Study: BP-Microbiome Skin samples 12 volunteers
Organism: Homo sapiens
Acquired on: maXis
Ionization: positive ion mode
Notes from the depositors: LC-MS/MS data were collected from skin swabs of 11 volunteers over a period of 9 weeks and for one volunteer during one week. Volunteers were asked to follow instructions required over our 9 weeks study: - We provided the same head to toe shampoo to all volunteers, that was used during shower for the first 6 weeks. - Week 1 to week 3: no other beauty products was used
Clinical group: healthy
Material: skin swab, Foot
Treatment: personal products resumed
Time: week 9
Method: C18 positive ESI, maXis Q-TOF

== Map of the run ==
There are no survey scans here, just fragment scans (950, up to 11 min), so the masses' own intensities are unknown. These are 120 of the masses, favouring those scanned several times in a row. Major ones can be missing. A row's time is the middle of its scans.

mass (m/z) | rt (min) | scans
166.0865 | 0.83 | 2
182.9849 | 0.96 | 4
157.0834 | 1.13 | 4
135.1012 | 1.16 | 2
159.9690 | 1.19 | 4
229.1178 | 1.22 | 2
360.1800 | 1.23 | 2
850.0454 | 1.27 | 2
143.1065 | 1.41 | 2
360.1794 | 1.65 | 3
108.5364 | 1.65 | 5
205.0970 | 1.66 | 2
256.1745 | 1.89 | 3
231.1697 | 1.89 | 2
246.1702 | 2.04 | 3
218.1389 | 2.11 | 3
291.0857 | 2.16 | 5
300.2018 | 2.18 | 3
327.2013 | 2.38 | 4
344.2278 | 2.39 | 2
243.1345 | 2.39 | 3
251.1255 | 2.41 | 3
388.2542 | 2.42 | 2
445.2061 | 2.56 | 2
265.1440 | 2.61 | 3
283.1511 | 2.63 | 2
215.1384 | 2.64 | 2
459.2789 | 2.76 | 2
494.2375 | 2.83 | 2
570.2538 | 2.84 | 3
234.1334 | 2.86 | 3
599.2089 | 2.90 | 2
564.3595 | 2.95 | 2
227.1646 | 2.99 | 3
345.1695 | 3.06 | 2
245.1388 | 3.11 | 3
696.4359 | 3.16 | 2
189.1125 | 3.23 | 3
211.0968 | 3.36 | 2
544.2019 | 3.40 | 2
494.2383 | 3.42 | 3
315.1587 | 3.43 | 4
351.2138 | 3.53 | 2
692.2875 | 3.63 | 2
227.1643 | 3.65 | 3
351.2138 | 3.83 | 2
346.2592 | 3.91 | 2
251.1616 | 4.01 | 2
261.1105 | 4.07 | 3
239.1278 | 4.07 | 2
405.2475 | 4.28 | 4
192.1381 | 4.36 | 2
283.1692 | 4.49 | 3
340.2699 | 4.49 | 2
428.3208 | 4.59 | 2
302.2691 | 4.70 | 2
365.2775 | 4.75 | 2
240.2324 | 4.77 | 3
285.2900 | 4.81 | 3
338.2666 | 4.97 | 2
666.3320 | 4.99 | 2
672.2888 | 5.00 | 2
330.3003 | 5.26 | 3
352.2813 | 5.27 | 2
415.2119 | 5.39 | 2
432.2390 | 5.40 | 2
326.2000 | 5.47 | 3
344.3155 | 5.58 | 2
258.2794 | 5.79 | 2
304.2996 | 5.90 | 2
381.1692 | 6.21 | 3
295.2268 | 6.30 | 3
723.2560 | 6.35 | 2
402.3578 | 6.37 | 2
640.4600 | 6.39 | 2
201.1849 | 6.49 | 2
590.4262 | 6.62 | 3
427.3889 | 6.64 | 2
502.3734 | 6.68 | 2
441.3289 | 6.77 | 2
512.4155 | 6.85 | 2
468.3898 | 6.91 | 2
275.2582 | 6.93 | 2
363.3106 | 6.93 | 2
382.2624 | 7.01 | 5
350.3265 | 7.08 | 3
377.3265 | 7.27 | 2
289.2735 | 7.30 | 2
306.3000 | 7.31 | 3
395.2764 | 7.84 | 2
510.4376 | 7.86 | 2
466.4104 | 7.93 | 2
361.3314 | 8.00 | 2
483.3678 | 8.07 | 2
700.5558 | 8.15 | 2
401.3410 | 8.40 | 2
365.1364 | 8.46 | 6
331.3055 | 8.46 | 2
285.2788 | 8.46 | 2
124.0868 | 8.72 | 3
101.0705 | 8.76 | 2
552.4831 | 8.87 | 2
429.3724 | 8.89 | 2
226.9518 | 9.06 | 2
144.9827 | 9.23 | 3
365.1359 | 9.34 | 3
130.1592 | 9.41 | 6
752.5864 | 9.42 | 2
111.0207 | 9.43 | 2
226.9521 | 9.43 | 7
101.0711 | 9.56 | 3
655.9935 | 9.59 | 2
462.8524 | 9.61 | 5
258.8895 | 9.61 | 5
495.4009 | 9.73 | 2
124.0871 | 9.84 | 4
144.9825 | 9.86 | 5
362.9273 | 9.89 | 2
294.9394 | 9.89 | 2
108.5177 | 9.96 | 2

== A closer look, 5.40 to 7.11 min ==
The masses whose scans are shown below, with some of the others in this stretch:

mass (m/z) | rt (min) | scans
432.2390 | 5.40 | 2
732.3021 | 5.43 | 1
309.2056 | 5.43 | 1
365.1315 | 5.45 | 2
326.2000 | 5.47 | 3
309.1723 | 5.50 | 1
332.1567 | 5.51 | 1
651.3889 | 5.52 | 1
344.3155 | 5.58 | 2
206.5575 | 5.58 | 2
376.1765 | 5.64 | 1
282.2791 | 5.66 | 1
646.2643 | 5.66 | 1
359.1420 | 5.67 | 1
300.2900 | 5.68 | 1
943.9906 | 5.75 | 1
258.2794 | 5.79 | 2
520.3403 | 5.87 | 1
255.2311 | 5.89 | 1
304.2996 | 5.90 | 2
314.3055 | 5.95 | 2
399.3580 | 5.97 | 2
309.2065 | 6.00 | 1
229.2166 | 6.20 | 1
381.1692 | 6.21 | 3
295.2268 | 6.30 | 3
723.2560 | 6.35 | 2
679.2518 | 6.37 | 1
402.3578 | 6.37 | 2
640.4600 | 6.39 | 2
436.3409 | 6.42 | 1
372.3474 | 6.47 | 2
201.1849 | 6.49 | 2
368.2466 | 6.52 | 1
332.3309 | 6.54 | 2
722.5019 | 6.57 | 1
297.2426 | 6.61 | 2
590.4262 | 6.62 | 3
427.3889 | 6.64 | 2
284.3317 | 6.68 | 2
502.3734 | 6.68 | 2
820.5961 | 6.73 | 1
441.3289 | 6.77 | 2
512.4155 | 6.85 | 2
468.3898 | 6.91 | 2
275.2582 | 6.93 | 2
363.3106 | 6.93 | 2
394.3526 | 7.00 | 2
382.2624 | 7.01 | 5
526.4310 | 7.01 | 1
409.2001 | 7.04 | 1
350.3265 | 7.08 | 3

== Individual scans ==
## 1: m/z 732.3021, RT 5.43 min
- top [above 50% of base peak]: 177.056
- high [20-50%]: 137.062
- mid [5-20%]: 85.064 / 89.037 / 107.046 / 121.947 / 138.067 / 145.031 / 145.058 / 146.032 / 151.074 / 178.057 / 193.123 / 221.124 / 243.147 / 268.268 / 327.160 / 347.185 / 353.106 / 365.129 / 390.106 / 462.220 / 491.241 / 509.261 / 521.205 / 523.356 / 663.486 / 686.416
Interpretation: Assigned ions: 365.129 C29H17+, 353.106 C13H21O11+, 177.056 C10H9O3+. Ion formula probably C40H46NO12+.
Ranked candidates for C40H42O12 [M+NH4]+: COc1cc(C=CC(=O)OCC(Cc2ccc(O)c(OC)c2)C(COC(=O)C=Cc2ccc(O)c(OC)c2)Cc2ccc(O)c(OC)c2)ccc1O, p=0.38; COc1cc(C=CC(=O)Oc2ccc(CC(CO)C(CO)Cc3ccc(OC(=O)C=Cc4ccc(O)c(OC)c4)c(OC)c3)cc2OC)ccc1O, p=0.06; other, p=0.56

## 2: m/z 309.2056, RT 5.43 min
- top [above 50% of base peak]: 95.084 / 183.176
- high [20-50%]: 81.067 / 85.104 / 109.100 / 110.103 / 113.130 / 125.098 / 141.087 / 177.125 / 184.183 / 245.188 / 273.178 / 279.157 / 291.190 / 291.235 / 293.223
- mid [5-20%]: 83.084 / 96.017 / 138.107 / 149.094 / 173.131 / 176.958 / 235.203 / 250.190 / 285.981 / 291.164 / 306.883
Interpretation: Losses from the precursor: CH2O2 + H2O to 245.188. Assigned ions: 279.157 C16H23O4+, 245.188 C17H25O+, 109.100 C8H13+, 95.084 C7H11+. Ion formula probably C18H29O4+. Some main peaks are unassigned, so the spectrum may be mixed.

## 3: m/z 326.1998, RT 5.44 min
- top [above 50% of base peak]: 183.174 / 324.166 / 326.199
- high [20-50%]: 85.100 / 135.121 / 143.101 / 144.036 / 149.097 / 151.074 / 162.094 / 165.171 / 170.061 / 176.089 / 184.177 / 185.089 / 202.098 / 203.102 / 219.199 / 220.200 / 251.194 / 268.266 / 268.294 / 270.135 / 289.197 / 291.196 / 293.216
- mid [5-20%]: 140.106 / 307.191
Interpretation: Fragments with one fitting formula: 85.100 C6H13+.

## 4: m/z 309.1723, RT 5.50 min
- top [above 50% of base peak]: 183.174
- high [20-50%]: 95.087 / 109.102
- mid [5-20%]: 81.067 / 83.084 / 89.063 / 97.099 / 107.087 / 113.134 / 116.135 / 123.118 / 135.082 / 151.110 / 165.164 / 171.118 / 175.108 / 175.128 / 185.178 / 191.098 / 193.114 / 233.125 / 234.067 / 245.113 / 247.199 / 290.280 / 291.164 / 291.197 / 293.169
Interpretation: Assigned product ions: 291.164 C14H27O4S+, 183.174 C12H23O+, 151.110 C10H15O+, 135.082 C9H11O+, 123.118 C9H15+, 109.102 C8H13+. Ion formula probably C14H29O5S+.

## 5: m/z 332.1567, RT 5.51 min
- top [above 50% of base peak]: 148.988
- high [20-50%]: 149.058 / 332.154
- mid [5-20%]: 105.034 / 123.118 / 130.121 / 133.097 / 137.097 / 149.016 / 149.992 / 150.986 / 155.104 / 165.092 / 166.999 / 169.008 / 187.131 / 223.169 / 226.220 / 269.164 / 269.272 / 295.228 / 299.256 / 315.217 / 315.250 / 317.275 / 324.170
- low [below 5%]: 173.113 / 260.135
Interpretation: Fragments with one fitting formula: 137.097 C9H13O+, 123.118 C9H15+.

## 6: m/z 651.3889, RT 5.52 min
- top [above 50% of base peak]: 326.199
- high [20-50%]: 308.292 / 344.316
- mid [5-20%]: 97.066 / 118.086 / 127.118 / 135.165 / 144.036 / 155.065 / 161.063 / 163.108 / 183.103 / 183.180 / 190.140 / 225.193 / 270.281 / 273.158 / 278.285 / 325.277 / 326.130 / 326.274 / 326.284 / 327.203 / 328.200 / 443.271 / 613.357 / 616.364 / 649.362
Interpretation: The ion at 326.199 would be the monomer if this is a proton-bound dimer. Fragments with one fitting formula: 118.086 C5H12NO2+, 97.066 C6H9O+.

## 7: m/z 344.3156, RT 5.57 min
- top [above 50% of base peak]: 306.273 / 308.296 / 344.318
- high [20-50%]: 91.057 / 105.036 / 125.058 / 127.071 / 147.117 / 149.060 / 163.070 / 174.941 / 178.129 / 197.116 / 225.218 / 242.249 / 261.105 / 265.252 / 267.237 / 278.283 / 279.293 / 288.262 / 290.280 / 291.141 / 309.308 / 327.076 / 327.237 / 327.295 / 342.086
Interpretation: Losses from the precursor: 2 H2O to 308.296. Fragment formulas: 308.296 C20H38NO+, 242.249 C15H32NO+. Composition C20H42NO3+; not identified further. Some main peaks are unassigned, so the spectrum may be mixed.

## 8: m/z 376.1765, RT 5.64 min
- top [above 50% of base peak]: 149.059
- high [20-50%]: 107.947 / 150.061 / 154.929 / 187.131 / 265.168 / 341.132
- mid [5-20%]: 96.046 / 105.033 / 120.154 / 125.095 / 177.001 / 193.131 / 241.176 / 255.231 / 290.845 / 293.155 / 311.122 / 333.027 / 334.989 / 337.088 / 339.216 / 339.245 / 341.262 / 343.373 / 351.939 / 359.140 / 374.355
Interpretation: Ion formula probably C20H26NO6+. This scan alone may not settle the call. Some main peaks are unassigned, so the spectrum may be mixed.

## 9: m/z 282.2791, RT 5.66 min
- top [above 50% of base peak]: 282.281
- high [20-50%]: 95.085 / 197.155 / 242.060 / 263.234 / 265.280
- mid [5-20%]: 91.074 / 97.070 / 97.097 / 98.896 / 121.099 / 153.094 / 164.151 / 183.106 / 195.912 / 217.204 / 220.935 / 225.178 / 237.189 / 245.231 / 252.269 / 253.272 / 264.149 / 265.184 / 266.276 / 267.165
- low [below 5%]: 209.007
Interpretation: Losses from the precursor: CH2O to 252.269. Assigned product ions: 252.269 C17H34N+, 95.085 C7H11+. Ion formula probably C18H36NO+. Some main peaks are unassigned, so the spectrum may be mixed.

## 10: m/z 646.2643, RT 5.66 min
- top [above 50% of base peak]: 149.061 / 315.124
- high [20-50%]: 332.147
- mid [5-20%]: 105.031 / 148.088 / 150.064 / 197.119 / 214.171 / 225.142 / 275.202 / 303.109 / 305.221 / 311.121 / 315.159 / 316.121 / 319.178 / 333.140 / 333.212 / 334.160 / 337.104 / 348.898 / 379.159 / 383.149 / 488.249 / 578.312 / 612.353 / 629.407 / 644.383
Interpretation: Ion formula probably C36H40NO10+. Another ion of the same compound would help confirm this.

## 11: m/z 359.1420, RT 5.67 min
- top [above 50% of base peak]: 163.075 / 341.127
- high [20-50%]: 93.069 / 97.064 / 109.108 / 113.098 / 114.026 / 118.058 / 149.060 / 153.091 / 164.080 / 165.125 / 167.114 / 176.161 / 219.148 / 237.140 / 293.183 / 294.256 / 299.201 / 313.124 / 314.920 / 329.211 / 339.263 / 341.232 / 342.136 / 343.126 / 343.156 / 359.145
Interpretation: Assigned product ions: 219.148 C13H19N2O+, 163.075 C10H11O2+, 153.091 C9H13O2+, 149.060 C9H9O2+, 97.064 C6H9O+, 93.069 C7H9+. Ion formula probably C19H23N2O3S+. Some main peaks are unassigned, so the spectrum may be mixed.

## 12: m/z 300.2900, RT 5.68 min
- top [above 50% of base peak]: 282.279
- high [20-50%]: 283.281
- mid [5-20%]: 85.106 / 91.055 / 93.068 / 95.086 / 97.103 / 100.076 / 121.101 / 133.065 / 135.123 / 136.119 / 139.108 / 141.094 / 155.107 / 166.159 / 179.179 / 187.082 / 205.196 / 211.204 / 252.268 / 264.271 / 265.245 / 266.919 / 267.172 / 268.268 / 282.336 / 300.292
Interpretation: Losses from the precursor: H2O to 282.279. Peaks explained: 282.279 C18H36NO+, 264.271 C18H34N+, 252.268 C17H34N+, 205.196 C15H25+. Ion C18H38NO2+, likely [M+H]+ of C18H37NO2; structure open.

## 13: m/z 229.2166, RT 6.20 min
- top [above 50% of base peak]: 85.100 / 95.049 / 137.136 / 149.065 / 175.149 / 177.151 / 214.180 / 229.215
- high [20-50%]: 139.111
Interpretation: Ion formula probably C14H29O2+. This scan alone may not settle the call.

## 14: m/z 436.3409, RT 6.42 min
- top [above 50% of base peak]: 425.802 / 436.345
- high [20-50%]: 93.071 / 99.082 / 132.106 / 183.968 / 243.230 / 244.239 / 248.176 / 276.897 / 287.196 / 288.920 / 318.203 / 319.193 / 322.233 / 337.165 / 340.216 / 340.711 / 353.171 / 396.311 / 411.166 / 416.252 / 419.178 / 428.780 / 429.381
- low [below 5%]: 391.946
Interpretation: Fragments with one fitting formula: 99.082 C6H11O+, 93.071 C7H9+.

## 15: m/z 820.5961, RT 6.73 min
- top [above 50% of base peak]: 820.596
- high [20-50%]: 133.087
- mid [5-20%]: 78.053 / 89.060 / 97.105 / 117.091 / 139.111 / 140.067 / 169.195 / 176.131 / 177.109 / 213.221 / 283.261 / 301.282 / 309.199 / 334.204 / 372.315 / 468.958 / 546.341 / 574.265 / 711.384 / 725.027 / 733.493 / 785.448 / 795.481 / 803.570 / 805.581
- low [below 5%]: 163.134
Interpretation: Losses from the precursor: NH3 to 803.570. Fragments with one fitting formula: 169.195 C12H25+, 89.060 C4H9O2+. Often a marker: 89.060 (polyethylene glycol unit); isomers are possible.

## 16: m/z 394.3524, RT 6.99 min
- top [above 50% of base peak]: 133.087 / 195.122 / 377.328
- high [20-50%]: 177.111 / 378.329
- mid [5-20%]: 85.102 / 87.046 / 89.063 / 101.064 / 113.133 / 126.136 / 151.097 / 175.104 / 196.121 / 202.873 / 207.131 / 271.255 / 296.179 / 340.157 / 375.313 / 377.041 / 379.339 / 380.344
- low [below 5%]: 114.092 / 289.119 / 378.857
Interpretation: Losses from the precursor: NH3 to 377.328. Ion C21H48NO5+, likely [M+NH4]+ of C21H44O5; structure open. This scan alone may not settle the call.

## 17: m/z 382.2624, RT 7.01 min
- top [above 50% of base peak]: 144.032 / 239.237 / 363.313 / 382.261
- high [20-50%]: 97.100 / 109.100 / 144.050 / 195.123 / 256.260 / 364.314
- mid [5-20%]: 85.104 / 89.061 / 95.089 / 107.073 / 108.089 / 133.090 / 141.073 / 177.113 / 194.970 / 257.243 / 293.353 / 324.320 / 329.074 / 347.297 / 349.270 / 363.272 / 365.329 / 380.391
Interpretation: Assigned ions: 239.237 C16H31O+, 195.123 C8H19O5+. Likely 2-hexadecanoyloxyethanesulfonic acid, CCCCCCCCCCCCCCCC(=O)OCCS(=O)(=O)O or a close isomer (C18H36O5S, [M+NH4]+).

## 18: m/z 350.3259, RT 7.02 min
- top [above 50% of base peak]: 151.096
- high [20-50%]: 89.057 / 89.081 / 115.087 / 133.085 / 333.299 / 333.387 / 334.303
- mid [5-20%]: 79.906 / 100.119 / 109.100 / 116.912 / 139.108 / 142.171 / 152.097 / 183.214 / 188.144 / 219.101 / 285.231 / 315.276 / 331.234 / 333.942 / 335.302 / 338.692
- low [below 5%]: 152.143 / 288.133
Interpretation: Losses from the precursor: NH3 to 333.299. Assigned ions: 333.299 C19H41O4+, 152.143 C10H18N+, 151.096 C6H15O4+, 109.100 C8H13+. Ion formula probably C19H44NO4+.

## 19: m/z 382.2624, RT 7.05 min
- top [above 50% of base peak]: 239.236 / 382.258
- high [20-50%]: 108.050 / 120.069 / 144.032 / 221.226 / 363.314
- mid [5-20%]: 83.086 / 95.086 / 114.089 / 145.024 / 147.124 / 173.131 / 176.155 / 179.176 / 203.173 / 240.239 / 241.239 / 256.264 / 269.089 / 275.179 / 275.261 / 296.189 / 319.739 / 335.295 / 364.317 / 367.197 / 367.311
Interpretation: Fragments with one fitting formula: 147.124 C5H15N4O+, 95.086 C7H11+, 83.086 C6H11+.

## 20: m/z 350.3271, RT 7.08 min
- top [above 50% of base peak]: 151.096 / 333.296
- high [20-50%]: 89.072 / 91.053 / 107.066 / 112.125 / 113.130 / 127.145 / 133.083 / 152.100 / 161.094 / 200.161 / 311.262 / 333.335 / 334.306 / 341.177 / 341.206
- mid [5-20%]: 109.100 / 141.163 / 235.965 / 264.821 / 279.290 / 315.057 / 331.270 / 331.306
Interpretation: Assigned product ions: 151.096 C6H15O4+, 91.053 C7H7+. Ion formula probably C19H44NO4+.

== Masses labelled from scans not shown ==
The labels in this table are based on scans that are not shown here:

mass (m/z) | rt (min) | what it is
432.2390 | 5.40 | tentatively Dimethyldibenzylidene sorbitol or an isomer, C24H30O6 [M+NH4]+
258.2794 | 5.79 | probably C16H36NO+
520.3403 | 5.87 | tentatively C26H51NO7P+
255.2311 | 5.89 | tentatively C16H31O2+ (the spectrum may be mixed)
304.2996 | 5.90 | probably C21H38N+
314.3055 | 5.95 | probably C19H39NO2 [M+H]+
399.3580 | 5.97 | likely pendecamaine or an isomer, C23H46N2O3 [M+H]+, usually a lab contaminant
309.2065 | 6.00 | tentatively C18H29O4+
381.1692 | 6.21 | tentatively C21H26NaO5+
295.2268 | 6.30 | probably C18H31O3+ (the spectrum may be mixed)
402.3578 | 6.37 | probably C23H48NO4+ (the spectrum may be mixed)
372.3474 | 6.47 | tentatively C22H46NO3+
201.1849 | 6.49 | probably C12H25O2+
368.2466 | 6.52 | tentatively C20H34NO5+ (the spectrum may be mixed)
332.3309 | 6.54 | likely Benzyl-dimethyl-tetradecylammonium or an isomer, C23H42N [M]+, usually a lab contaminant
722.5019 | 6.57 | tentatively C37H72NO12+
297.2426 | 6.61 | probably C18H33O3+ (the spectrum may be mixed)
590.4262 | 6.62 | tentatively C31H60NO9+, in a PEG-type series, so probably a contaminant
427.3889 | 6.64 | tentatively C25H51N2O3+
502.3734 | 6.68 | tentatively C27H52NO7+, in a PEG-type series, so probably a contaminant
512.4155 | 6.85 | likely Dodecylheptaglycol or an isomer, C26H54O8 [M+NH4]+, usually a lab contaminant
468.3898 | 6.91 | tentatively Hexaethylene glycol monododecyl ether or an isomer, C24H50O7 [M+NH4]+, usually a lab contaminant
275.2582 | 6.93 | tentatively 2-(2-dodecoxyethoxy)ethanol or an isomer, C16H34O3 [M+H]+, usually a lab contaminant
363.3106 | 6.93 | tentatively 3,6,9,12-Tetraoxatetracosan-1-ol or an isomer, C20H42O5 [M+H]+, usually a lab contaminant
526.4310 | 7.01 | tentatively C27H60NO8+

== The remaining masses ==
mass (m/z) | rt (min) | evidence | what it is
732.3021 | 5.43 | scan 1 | tentatively C40H46NO12+
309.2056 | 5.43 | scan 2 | tentatively C18H29O4+ (the spectrum may be mixed)
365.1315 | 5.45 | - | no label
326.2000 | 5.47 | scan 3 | no label
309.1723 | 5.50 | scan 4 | tentatively C14H29O5S+
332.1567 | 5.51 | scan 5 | no label
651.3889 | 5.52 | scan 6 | no label
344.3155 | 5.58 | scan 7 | probably C20H42NO3+ (the spectrum may be mixed)
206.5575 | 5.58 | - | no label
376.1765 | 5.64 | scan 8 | tentatively C20H26NO6+ (the spectrum may be mixed)
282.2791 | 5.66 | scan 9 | tentatively C18H36NO+ (the spectrum may be mixed)
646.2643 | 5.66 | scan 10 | tentatively C36H40NO10+
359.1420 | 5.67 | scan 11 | tentatively C19H23N2O3S+ (the spectrum may be mixed)
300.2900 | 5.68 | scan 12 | probably C18H37NO2 [M+H]+
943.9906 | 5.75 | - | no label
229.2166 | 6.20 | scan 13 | tentatively C14H29O2+
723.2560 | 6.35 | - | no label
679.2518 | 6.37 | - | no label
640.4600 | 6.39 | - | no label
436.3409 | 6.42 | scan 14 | no label
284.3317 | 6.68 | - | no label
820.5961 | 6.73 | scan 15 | no label
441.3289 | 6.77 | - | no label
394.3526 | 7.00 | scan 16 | probably C21H44O5 [M+NH4]+
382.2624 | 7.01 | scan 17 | likely 2-hexadecanoyloxyethanesulfonic acid or an isomer, C18H36O5S [M+NH4]+
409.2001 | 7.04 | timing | probably [M+2Na-H]+ of the molecule that gives 382.2624 (likely 2-hexadecanoyloxyethanesulfonic acid or an isomer)
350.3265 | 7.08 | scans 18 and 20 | tentatively C19H44NO4+

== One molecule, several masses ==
- At 7.01 min, 2 masses probably come from one molecule, likely 2-hexadecanoyloxyethanesulfonic acid or an isomer (C18H36O5S): 382.2624 [M+NH4]+ and 409.2001 [M+2Na-H]+.